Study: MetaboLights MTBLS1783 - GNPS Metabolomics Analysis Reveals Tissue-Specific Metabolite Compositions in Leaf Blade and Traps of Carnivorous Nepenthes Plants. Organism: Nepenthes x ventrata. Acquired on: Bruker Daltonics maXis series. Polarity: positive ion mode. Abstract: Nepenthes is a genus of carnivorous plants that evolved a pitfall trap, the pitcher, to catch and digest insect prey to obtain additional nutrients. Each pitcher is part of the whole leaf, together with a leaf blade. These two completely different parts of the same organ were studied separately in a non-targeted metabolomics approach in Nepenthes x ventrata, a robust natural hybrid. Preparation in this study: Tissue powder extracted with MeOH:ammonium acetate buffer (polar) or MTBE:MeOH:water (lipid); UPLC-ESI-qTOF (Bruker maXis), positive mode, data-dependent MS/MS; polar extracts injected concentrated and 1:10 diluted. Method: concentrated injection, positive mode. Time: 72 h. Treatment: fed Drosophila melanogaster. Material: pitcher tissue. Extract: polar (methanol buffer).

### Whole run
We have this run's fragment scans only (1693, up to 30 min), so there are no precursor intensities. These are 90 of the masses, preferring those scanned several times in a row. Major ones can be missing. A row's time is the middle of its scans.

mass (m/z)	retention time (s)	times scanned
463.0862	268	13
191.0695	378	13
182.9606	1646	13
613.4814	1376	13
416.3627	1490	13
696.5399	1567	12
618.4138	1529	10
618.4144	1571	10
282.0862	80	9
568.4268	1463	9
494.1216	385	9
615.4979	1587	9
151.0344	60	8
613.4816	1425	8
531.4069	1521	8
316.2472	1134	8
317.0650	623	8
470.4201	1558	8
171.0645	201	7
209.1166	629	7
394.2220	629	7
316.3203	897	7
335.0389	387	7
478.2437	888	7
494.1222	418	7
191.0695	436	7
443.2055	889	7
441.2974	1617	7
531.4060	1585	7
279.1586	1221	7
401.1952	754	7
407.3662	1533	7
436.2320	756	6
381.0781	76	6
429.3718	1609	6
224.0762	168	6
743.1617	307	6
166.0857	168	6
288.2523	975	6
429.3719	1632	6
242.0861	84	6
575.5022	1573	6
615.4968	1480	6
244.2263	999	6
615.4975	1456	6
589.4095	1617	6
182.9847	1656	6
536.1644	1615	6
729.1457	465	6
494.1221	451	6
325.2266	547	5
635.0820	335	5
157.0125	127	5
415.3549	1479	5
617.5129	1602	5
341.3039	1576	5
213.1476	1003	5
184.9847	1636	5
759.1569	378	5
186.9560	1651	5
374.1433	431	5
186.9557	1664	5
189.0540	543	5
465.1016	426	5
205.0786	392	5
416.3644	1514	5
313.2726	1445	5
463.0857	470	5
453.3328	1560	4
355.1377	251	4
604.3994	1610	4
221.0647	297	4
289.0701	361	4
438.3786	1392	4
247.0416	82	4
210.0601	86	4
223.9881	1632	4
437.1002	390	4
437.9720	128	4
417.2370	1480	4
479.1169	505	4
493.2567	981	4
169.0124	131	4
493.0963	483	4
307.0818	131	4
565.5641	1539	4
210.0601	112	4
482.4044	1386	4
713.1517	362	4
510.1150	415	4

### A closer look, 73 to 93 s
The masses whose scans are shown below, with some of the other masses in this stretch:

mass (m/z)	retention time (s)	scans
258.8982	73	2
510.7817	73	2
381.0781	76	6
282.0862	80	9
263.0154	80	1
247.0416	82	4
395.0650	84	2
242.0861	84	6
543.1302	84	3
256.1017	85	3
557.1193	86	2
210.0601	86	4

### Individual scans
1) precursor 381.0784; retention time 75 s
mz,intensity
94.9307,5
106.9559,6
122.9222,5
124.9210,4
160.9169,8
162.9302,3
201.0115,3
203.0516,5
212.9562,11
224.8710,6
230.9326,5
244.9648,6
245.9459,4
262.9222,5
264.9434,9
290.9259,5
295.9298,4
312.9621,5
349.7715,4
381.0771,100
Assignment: Reads as inorganic or metal-containing ion. Confidence 0.65.

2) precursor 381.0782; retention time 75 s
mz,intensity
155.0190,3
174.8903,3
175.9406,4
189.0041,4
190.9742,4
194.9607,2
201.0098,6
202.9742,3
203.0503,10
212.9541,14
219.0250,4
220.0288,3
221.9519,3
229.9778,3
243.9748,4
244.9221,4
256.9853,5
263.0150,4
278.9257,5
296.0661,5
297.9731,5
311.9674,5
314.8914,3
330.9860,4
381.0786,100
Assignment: Reads as inorganic or metal-containing ion. Confidence 0.65.

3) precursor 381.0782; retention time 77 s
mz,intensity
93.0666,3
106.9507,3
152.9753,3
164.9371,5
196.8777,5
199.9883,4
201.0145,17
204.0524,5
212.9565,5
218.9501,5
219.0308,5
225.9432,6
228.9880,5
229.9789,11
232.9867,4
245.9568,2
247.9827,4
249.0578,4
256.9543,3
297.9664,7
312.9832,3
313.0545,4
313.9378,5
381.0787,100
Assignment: Reads as inorganic or metal-containing ion. Confidence 0.65.

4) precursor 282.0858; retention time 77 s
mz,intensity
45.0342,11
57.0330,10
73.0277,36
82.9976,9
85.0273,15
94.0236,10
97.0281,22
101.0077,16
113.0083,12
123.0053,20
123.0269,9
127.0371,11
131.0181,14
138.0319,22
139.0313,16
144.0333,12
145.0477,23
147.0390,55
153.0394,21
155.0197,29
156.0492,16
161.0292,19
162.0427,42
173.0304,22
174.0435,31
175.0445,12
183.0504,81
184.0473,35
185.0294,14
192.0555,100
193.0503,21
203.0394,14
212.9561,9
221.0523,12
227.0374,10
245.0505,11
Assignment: By mass alone: 97.0281 C5H5O2+, 73.0277 C3H5O2+, 57.0330 C3H5O+.

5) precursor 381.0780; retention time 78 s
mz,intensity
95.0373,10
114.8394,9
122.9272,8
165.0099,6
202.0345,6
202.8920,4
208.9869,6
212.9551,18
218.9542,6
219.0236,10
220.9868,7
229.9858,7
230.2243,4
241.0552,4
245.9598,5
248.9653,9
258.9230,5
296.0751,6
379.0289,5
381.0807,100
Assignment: Reads as inorganic or metal-containing ion. Confidence 0.65.

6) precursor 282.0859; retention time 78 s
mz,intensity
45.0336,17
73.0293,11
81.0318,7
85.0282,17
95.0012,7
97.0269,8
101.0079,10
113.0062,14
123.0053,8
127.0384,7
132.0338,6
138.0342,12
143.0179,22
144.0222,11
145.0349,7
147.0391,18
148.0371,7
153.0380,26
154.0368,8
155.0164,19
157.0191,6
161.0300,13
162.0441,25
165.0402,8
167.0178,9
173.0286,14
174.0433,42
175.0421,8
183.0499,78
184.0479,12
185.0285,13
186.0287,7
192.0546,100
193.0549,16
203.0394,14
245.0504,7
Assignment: By mass alone: 85.0282 C4H5O2+, 45.0336 C2H5O+.

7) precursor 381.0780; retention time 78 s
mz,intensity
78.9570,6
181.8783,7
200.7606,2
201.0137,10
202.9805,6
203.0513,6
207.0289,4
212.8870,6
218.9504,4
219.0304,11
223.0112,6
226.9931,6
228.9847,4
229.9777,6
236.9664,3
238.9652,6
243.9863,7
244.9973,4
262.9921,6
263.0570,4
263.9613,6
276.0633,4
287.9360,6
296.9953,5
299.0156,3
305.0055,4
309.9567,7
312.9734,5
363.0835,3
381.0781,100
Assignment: Best ion formula, uncertain: C15H18NaO10+. This scan alone may not settle the call.

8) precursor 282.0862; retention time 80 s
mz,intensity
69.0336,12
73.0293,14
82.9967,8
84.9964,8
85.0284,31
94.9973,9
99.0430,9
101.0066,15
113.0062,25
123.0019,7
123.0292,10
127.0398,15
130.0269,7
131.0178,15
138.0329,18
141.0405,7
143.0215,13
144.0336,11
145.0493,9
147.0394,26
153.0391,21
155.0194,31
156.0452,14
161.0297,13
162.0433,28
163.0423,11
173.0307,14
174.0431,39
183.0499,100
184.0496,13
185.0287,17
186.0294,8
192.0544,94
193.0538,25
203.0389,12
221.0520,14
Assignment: By mass alone: 145.0493 C6H9O4+, 85.0284 C4H5O2+, 69.0336 C4H5O+.

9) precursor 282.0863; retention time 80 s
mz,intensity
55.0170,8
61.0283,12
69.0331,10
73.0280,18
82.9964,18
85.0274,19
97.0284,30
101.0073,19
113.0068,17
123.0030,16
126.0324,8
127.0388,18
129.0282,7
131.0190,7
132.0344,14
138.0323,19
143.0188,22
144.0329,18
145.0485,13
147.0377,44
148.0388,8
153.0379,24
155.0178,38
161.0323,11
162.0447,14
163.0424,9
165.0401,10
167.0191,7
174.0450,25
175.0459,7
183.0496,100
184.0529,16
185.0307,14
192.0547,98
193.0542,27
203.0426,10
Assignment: By mass alone: 127.0388 C6H7O3+, 97.0284 C5H5O2+, 73.0280 C3H5O2+, 61.0283 C2H5O2+, 55.0170 C3H3O+.

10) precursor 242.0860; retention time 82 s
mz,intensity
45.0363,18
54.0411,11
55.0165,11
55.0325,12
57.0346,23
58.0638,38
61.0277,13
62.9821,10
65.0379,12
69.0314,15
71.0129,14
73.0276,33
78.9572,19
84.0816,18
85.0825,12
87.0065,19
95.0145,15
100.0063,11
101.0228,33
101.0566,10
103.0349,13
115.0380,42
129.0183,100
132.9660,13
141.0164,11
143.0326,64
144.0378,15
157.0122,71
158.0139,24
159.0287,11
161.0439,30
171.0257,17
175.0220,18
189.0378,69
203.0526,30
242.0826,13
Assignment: The ion is C7H16NO8+. This scan alone may not settle the call. Confidence 0.96.
Annotated peaks: m/z 61.0277 C2H5O2+ | m/z 65.0379 C5H5+ | m/z 71.0129 C3H3O2+ | m/z 73.0276 C3H5O2+ | m/z 87.0065 C3H3O3+ | m/z 101.0228 C4H5O3+ | m/z 115.0380 C5H7O3+ | m/z 129.0183 C5H5O4+ | m/z 143.0326 C6H7O4+ | m/z 157.0122 C6H5O5+ | m/z 159.0287 C6H7O5+ | m/z 161.0439 C6H9O5+

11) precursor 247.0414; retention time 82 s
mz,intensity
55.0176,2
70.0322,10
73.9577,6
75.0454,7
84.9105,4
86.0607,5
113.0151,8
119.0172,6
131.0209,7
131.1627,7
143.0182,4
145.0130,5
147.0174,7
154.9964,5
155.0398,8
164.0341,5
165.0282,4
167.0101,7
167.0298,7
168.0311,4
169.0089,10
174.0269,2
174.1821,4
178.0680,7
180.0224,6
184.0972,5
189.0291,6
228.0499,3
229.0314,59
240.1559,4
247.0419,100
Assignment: Best ion formula, uncertain: C7H12NaO8+. This scan alone may not settle the call.

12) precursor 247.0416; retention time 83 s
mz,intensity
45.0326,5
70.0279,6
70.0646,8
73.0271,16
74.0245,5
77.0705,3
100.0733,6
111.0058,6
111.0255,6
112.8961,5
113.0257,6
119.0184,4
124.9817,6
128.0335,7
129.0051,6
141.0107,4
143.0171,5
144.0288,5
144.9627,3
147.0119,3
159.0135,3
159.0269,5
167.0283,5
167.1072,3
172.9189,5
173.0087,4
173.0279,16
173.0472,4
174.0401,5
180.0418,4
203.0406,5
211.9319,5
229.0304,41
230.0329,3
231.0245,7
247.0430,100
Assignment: Precursor loses H2O to 229.0304. By mass alone: 128.0335 C5H6NO3+, 70.0279 C3H4NO+.

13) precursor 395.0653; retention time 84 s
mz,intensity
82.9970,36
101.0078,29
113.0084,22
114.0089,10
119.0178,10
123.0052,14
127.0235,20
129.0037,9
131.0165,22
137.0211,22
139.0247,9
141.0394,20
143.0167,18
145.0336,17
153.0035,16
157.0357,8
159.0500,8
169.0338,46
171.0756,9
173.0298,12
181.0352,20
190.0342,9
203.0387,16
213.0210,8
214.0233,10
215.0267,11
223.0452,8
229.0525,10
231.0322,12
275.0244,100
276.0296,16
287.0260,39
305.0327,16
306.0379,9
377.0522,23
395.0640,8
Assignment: By mass alone: 171.0756 C7H11N2O3+. Ranked ion formulas (unconfirmed): C18H14F3N2O3S+ 0.47.

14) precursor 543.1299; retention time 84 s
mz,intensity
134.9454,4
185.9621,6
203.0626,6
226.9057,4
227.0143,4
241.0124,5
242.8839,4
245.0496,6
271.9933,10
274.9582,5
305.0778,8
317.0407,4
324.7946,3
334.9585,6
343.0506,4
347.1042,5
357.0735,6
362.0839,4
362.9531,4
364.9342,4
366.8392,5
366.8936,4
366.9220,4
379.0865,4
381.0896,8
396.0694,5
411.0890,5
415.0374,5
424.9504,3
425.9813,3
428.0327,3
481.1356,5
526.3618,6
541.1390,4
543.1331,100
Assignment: Best ion formula, uncertain: C21H28NaO15+. This scan alone may not settle the call.

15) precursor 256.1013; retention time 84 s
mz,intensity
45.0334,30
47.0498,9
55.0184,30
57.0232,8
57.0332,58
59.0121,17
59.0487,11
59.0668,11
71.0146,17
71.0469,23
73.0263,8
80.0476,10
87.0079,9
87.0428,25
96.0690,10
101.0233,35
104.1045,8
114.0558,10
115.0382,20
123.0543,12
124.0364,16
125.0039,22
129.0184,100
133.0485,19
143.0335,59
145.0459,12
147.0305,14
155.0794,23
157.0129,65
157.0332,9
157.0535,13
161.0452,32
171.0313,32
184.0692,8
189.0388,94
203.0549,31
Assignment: Best ion formula, uncertain: C8H18NO8+. Confidence 0.61.
Annotated peaks: m/z 45.0334 C2H5O+ | m/z 47.0498 C2H7O+ | m/z 55.0184 C3H3O+ | m/z 57.0332 C3H5O+ | m/z 59.0121 C2H3O2+ | m/z 59.0487 C3H7O+ | m/z 87.0079 C3H3O3+ | m/z 101.0233 C4H5O3+ | m/z 115.0382 C5H7O3+ | m/z 129.0184 C5H5O4+ | m/z 133.0485 C5H9O4+ | m/z 143.0335 C6H7O4+ | m/z 157.0129 C6H5O5+ | m/z 189.0388 C7H9O6+ | m/z 203.0549 C8H11O6+ (2 H2O + NH3 lost)
Ranked candidates for C8H14O8 [M+NH4]+: mucic acid dimethyl ester, COC(=O)C(O)C(O)C(O)C(O)C(=O)OC (0.14) | dimethyl 2,2,3,3-tetrahydroxyhexanedioate, COC(=O)CCC(O)(O)C(O)(O)C(=O)OC (0.03) | not listed (0.83)

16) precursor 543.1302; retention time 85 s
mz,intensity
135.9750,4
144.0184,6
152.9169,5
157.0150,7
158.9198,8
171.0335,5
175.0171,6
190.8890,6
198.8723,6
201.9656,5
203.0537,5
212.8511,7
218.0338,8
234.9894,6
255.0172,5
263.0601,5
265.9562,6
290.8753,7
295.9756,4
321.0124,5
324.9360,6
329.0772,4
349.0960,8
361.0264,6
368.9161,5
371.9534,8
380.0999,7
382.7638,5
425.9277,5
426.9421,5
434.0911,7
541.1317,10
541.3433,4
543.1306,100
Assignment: Best ion formula, uncertain: C21H28NaO15+. This scan alone may not settle the call.

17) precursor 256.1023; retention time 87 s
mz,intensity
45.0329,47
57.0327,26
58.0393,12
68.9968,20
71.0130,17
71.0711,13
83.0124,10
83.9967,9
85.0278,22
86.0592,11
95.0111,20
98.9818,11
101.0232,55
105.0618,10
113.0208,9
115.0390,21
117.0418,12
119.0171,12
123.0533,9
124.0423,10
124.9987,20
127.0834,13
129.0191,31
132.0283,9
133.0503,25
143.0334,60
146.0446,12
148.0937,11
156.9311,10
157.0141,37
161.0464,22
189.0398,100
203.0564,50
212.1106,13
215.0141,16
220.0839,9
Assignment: Ion C8H18NO8+, likely [M+NH4]+ of C8H14O8; structure open. This scan alone may not settle the call. Confidence 0.92.
Annotated peaks: m/z 45.0329 C2H5O+ | m/z 57.0327 C3H5O+ | m/z 68.9968 C3HO2+ | m/z 71.0130 C3H3O2+ | m/z 83.0124 C4H3O2+ | m/z 85.0278 C4H5O2+ | m/z 101.0232 C4H5O3+ | m/z 115.0390 C5H7O3+ | m/z 143.0334 C6H7O4+ | m/z 189.0398 C7H9O6+
Ranked candidates for C8H14O8 [M+NH4]+: mucic acid dimethyl ester, COC(=O)C(O)C(O)C(O)C(O)C(=O)OC (0.13) | COC1(C(=O)O)OC(CO)C(O)C(O)C1O (0.03) | not listed (0.84)

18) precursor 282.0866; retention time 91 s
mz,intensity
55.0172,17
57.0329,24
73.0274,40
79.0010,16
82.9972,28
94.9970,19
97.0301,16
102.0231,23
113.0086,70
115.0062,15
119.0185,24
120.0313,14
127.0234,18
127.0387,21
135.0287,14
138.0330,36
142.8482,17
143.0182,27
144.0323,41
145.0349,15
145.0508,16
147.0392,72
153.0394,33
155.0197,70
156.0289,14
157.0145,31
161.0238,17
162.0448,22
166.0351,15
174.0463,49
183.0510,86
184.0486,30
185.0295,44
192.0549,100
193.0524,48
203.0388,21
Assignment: Precursor loses C6H12O6 to 102.0231. By mass alone: 127.0387 C6H7O3+, 57.0329 C3H5O+, 55.0172 C3H3O+.

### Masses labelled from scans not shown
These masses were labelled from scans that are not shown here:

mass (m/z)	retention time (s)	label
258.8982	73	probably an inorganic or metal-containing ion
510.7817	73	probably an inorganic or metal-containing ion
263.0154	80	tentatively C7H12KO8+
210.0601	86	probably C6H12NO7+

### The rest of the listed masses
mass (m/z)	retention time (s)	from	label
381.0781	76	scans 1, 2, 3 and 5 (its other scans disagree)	probably an inorganic or metal-containing ion
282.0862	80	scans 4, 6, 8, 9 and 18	unknown
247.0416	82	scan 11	tentatively C7H12NaO8+
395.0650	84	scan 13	unknown
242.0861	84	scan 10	probably C7H16NO8+
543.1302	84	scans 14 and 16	tentatively C21H28NaO15+
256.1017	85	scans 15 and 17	probably C8H14O8 [M+NH4]+
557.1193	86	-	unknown